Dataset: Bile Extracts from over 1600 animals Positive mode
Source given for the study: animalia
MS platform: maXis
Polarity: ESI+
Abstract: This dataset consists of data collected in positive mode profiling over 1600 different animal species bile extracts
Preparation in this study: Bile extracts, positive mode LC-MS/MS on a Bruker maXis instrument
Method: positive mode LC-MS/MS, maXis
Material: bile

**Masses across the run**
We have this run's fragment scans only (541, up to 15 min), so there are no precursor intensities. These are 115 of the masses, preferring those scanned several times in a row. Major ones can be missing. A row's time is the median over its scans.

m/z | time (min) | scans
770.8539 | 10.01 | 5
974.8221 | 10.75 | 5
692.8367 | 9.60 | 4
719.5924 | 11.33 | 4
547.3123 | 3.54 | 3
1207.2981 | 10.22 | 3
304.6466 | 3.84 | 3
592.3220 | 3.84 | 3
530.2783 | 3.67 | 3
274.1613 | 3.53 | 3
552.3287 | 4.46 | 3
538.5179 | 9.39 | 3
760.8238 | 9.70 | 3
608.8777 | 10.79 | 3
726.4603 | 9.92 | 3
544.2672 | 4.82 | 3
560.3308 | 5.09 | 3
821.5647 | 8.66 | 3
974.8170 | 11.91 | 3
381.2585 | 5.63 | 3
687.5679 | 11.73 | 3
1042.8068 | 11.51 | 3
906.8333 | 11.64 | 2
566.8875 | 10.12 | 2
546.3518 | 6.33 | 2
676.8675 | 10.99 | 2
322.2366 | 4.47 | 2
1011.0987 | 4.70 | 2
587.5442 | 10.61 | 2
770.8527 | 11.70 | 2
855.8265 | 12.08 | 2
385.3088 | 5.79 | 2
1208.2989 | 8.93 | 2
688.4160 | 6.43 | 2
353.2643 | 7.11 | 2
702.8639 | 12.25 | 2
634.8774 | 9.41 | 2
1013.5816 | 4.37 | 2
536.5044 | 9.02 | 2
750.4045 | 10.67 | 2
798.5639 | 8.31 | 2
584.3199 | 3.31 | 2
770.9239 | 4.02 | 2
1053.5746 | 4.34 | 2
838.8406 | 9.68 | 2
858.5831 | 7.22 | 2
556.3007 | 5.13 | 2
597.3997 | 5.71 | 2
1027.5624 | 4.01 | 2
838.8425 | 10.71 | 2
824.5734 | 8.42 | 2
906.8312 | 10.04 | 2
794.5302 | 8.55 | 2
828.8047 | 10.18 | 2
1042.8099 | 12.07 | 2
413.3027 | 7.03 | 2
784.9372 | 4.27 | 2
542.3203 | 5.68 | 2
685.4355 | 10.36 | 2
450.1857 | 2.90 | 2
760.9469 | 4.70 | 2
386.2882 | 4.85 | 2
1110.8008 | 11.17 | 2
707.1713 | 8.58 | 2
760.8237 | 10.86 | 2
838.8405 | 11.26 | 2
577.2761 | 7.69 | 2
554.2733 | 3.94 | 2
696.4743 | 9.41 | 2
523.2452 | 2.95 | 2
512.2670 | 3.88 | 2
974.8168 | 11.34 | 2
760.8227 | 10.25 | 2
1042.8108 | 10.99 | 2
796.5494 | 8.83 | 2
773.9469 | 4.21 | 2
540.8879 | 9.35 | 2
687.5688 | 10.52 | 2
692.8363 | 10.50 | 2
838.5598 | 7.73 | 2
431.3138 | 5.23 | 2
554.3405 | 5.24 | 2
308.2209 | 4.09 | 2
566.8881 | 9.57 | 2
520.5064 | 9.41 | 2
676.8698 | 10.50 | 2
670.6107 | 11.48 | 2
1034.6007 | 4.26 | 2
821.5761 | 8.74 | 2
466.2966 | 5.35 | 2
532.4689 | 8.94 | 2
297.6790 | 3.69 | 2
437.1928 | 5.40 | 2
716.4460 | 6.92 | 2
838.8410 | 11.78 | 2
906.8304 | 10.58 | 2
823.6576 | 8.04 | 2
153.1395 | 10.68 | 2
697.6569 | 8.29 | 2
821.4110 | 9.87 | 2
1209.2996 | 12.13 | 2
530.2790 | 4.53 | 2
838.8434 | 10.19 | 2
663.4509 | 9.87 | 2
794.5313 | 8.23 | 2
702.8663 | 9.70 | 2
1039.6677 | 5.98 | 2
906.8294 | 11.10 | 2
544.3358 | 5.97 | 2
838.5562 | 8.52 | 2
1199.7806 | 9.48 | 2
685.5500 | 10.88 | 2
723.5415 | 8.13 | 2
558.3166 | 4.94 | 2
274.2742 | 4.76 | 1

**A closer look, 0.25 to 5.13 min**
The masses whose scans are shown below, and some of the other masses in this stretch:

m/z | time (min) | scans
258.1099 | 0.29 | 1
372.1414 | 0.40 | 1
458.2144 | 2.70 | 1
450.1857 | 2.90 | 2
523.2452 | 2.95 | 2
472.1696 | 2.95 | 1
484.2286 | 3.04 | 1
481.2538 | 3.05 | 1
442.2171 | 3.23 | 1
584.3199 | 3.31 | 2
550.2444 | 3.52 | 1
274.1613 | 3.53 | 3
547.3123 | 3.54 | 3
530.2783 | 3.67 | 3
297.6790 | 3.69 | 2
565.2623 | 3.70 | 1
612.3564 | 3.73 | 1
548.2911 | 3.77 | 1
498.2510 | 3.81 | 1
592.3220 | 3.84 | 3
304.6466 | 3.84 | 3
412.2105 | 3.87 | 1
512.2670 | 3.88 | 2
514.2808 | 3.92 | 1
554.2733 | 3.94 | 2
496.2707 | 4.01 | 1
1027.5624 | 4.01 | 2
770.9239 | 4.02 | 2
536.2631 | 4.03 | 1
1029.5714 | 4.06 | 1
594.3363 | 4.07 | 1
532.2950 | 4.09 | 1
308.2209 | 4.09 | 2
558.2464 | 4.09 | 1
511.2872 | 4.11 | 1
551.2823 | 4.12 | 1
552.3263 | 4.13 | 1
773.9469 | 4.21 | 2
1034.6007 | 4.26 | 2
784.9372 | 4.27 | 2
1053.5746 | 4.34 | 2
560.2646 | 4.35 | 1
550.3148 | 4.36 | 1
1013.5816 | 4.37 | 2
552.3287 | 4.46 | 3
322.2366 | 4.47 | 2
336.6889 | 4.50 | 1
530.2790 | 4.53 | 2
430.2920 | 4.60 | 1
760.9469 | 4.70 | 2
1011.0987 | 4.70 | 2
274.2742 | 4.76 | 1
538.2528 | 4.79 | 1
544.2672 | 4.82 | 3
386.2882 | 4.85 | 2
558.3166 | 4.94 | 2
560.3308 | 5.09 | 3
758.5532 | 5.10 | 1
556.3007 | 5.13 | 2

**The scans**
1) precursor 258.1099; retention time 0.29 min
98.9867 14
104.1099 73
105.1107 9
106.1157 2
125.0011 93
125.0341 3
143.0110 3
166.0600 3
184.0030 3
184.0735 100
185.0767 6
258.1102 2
The ion is C8H21NO6P+. Likely class: Glycerophospholipids. A better scan would help confirm this.

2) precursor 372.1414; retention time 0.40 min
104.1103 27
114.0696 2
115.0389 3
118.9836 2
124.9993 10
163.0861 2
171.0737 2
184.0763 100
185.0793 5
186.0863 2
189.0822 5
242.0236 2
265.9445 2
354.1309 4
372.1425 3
Likely formula C13H26NO9P ([M+H]+, ion C13H27NO9P+). Likely class: Glycerophospholipids.
Peaks: m/z 372.1425 C13H27NO9P+ (precursor) | m/z 354.1309 C13H25NO8P+ (H2O lost) | m/z 124.9993 C2H6O4P+

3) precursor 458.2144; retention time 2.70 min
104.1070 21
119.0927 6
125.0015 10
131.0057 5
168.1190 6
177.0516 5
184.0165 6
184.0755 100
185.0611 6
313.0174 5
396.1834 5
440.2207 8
A weak lead: LPC 10:1;O3, C18H36NO10P, [M+H]+.
Peaks: m/z 184.0165 C7H7NO3P+ | m/z 104.1070 C5H14NO+

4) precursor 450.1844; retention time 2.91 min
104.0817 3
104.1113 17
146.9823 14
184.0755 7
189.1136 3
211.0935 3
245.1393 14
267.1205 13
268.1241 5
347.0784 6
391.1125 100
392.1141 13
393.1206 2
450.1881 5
Likely the lipid LPC 9:1;O2 (C17H34NO9P, [M+Na]+).
Peaks: m/z 450.1881 C17H34NNaO9P+ (precursor) | m/z 391.1125 C14H25NaO9P+ (C3H9N lost) | m/z 245.1393 C12H21O5+ | m/z 146.9823 C2H5NaO4P+

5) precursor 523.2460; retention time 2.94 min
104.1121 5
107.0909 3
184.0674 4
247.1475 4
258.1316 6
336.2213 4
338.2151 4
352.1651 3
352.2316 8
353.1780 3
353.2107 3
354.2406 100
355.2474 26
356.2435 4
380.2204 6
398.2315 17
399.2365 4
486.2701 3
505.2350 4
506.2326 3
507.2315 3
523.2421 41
Candidate ion formulas, none certain: C26H39N2O7S+ 0.18.

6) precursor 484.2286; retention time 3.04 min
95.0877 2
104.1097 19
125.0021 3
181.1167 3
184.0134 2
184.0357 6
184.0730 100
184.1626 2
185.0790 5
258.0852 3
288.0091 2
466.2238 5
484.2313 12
A weak lead: PC 12:1;O2, C20H38NO10P, [M+H]+.
Peaks: m/z 484.2313 C20H39NO10P+ (precursor) | m/z 184.0357 C4H11NO5P+

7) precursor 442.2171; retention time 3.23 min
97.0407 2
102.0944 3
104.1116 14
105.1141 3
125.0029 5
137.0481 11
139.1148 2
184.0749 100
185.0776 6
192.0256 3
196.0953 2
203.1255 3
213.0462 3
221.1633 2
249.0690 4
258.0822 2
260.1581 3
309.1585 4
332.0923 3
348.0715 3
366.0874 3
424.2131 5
Likely formula C18H36NO9P ([M+H]+, ion C18H37NO9P+). A better scan would help confirm this.
Peaks: m/z 137.0481 C7H7NO2+•

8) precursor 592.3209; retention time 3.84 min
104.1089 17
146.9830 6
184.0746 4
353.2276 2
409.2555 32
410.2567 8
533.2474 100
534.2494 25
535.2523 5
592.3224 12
A weak lead: LPC 18:1;O3, C26H52NO10P, [M+Na]+. This ion alone may not settle the call.
Peaks: m/z 592.3224 C26H52NNaO10P+ (precursor) | m/z 533.2474 C23H43NaO10P+ (C3H9N lost) | m/z 146.9830 C4H4O4P+

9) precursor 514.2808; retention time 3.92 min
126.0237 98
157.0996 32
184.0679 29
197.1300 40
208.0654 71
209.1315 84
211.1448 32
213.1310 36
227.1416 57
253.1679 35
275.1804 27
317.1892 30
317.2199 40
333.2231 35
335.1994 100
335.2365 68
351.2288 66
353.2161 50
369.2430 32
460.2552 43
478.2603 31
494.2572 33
Likely formula C26H43NO7S ([M+H]+, ion C26H44NO7S+). Likely class: Steroids and steroid derivatives.
Peaks: m/z 478.2603 C26H40NO5S+ (2 H2O lost) | m/z 351.2288 C24H31O2+ | m/z 335.2365 C24H31O+ | m/z 335.1994 C23H27O2+ | m/z 317.1892 C23H25O+ | m/z 253.1679 C14H23NO3+• | m/z 227.1416 C16H19O+ | m/z 213.1310 C12H21OS+ | m/z 209.1315 C16H17+
Candidates for C26H43NO7S [M+H]+, with the chance of each: 7-oxo-taurodeoxycholate, CC(CCC(=O)NCCS(=O)(=O)O)C1CCC2C3C(=O)CC4CC(O)CCC4(C)C3CC(O)C12C 18% | something else 82%

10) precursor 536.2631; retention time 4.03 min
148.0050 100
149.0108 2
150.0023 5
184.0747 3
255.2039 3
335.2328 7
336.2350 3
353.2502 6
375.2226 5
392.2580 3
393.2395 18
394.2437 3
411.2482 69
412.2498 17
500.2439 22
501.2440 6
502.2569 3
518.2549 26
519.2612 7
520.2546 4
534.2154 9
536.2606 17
Tentatively CC(CCC(=O)NCCS(=O)(=O)O)C1CCC2C3C(O)CC4CC(O)CCC4(C)C3CC(=O)C12C or a related isomer (C26H43NO7S, [M+Na]+). Likely class: Steroids and steroid derivatives.
Peaks: m/z 536.2606 C26H43NNaO7S+ (precursor) | m/z 518.2549 C26H41NNaO6S+ (H2O lost) | m/z 411.2482 C24H36NaO4+ | m/z 335.2328 C22H32NaO+ | m/z 150.0023 C3H4NO6+ | m/z 148.0050 C4H6NO3S+

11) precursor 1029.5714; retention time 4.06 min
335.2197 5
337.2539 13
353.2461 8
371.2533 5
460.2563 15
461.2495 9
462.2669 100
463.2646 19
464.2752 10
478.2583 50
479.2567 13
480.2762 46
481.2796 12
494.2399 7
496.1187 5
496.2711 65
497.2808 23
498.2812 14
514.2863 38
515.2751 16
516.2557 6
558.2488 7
Tentative composition C52H87N2O14S2+. What was isolated is the M+2 isotope of that ion.

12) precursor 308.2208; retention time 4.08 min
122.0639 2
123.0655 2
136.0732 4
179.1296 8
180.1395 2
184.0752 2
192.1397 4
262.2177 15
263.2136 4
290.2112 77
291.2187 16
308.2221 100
Likely formula C18H29NO3 ([M+H]+, ion C18H30NO3+). A better scan would help confirm this.
Peaks: m/z 308.2221 C18H30NO3+ (precursor) | m/z 291.2187 C18H29NO2+• | m/z 290.2112 C18H28NO2+ (H2O lost) | m/z 262.2177 C17H28NO+ (CH2O2 lost) | m/z 179.1296 C11H17NO+•

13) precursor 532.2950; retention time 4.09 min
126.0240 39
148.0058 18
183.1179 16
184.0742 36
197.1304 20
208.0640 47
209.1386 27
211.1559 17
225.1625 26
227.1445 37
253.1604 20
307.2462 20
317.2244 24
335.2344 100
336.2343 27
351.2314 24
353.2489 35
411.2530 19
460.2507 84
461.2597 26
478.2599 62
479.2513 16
Candidate ion formulas, none certain: C26H48NO6P2+ 0.13.

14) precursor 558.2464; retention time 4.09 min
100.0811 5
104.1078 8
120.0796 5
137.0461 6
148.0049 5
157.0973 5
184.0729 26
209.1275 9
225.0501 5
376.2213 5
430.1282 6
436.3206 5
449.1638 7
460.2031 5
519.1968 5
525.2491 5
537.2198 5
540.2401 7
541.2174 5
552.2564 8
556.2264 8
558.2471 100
Comes out with scan 10, and together they fit one molecule, C26H43NO7S, as [M+Na]+ there and [M+2Na-H]+ here. Without that clue: Mass differences fit NH3 to 541.2174. Small ions: 104.1078 C5H14NO+.

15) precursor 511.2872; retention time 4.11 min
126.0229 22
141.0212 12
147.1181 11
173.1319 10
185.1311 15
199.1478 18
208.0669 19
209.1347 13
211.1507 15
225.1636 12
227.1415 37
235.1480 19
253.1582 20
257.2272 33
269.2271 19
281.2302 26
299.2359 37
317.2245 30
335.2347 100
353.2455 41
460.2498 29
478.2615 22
Tentative composition C27H43O9+. A better scan would help confirm this.
Peaks: m/z 353.2455 C24H33O2+ | m/z 335.2347 C24H31O+ | m/z 317.2245 C24H29+ | m/z 299.2359 C21H31O+ | m/z 269.2271 C20H29+ | m/z 257.2272 C19H29+ | m/z 253.1582 C18H21O+ | m/z 235.1480 C18H19+ | m/z 227.1415 C16H19O+ | m/z 225.1636 C17H21+ | m/z 199.1478 C15H19+ | m/z 185.1311 C14H17+ | m/z 173.1319 C13H17+

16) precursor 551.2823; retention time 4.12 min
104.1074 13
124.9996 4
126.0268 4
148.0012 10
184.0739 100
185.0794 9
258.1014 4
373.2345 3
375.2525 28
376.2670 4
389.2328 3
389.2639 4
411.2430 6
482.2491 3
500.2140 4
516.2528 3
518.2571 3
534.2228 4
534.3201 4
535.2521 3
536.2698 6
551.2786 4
Mass differences fit C6H8O6 to 375.2525. Small ions: 104.1074 C5H14NO+.

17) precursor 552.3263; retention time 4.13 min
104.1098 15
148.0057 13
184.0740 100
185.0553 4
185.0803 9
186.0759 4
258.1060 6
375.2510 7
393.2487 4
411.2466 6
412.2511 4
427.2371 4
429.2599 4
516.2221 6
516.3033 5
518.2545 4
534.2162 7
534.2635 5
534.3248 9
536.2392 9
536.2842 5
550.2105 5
Tentative composition C26H51NO9P+.
Peaks: m/z 375.2510 C23H35O4+ | m/z 185.0803 C9H13O4+

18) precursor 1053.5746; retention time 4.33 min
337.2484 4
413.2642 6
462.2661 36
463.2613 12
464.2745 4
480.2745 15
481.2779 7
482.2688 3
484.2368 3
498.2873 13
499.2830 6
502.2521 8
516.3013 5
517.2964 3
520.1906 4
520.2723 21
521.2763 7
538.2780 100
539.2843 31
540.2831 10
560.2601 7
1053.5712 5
The ion is C52H90N2NaO14S2+. Much of the strong signal is not assigned to this ion.

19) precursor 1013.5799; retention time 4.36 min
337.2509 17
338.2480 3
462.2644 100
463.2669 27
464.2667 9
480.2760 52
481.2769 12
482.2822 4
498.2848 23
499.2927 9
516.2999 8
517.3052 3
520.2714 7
Tentative composition C52H89N2O13S2+. This ion alone may not settle the call.

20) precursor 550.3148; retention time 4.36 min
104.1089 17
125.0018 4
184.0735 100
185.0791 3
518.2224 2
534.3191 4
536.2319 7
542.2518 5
Likely formula C26H48NO9P ([M+H]+, ion C26H49NO9P+). Likely class: Glycerophospholipids.

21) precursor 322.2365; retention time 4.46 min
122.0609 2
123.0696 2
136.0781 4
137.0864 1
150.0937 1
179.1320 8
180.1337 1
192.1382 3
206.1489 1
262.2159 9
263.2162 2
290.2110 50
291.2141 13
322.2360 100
Tentative composition C19H32NO3+. A better scan would help confirm this.
Peaks: m/z 322.2360 C19H32NO3+ (precursor) | m/z 290.2110 C18H28NO2+ (CH4O lost) | m/z 262.2159 C17H28NO+ (C2H4O2 lost) | m/z 192.1382 C12H18NO+ | m/z 122.0609 C7H8NO+

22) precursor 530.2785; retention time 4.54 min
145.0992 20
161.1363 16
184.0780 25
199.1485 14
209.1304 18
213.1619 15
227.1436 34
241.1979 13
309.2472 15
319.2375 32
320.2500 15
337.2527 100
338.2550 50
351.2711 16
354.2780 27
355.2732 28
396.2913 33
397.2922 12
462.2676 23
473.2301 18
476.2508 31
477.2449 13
Likely formula C26H43NO8S ([M+H]+, ion C26H44NO8S+). Likely class: Steroids and steroid derivatives.
Peaks: m/z 396.2913 C23H42NO2S+ | m/z 354.2780 C24H36NO+ | m/z 338.2550 C16H36NO6+ | m/z 320.2500 C24H32+• | m/z 241.1979 C15H29S+ | m/z 227.1436 C16H19O+ | m/z 213.1619 C16H21+ | m/z 199.1485 C15H19+ | m/z 161.1363 C9H21S+
Candidates for C26H43NO8S [M+H]+, with the chance of each: CC(CCC(=O)NC(=O)CS(=O)(=O)O)C1CCC2C3C(O)CC4CC(O)CCC4(C)C3CC(O)C12C (in silico) 8% | CC(C=CC(=O)NCCS(=O)(=O)O)C1CCC2C3C(O)C(O)C4CC(O)CCC4(C)C3CC(O)C12C 5% | something else 87%

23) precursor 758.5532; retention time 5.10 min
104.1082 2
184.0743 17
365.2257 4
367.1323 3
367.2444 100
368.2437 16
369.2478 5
Candidate ion formulas, none certain: C43H77NNaO8+ 0.13.

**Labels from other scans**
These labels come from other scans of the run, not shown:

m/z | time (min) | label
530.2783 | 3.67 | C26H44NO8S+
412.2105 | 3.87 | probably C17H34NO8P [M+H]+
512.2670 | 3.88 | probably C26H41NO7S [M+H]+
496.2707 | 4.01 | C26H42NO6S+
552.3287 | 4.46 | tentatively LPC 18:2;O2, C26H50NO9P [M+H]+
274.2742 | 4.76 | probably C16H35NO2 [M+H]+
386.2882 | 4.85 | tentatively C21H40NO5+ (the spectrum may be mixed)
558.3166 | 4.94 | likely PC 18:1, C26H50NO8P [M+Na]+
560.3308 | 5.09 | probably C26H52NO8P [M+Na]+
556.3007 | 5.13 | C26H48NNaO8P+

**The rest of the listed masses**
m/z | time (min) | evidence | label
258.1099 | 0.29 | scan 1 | probably C8H21NO6P+
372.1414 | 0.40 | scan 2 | probably C13H26NO9P [M+H]+
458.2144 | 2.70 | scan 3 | tentatively LPC 10:1;O3, C18H36NO10P [M+H]+
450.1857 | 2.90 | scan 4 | likely LPC 9:1;O2, C17H34NO9P [M+Na]+
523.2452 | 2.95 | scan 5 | unassigned
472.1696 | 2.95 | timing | probably [M+2Na-H]+ of the molecule that gives 450.1857 (likely LPC 9:1;O2)
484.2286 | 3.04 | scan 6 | tentatively PC 12:1;O2, C20H38NO10P [M+H]+
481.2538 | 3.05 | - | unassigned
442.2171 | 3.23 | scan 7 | probably C18H36NO9P [M+H]+
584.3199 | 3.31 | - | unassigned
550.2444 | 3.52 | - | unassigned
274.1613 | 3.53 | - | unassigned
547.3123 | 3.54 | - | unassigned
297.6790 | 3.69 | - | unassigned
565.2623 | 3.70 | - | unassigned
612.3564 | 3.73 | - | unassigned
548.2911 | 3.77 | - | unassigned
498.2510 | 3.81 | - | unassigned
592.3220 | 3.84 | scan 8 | tentatively LPC 18:1;O3, C26H52NO10P [M+Na]+
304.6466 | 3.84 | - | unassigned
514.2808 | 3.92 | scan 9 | probably C26H43NO7S [M+H]+
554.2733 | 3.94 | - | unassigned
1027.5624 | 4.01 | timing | probably [2M+H]+ of the molecule that gives 536.2631 (C26H43NO7S)
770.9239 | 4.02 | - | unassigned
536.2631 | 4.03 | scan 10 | tentatively CC(CCC(=O)NCCS(=O)(=O)O)C1CCC2C3C(O)CC4CC(O)CCC4(C)C3CC(=O)C12C or an isomer, C26H43NO7S [M+Na]+
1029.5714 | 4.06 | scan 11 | perhaps an isotope peak of C52H87N2O14S2+
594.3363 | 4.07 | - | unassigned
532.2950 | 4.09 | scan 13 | unassigned
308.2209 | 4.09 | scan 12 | probably C18H29NO3 [M+H]+
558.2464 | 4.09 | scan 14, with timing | probably [M+2Na-H]+ of the molecule that gives 536.2631 (C26H43NO7S)
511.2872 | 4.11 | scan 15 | tentatively C27H43O9+
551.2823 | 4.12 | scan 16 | unassigned
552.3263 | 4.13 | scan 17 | tentatively C26H51NO9P+
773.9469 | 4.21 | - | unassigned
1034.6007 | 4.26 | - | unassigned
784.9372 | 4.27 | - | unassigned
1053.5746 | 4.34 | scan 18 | probably C52H90N2NaO14S2+ (the spectrum may be mixed)
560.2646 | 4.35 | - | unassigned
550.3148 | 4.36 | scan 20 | probably C26H48NO9P [M+H]+
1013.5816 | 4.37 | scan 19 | tentatively C52H89N2O13S2+
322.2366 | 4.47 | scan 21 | tentatively C19H32NO3+
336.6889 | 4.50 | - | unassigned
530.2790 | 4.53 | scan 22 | probably C26H43NO8S [M+H]+
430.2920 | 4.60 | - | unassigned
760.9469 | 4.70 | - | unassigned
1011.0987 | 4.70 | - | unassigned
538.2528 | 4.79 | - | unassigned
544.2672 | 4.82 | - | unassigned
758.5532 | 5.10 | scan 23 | unassigned

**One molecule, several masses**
- At 2.90 min, 2 masses probably come from one molecule, likely LPC 9:1;O2 (C17H34NO9P): 450.1857 [M+Na]+ and 472.1696 [M+2Na-H]+.
- At 4.03 min, 3 masses probably come from one molecule, tentatively CC(CCC(=O)NCCS(=O)(=O)O)C1CCC2C3C(O)CC4CC(O)CCC4(C)C3CC(=O)C12C or an isomer (C26H43NO7S): 536.2631 [M+Na]+, 558.2464 [M+2Na-H]+ and 1027.5624 [2M+H]+.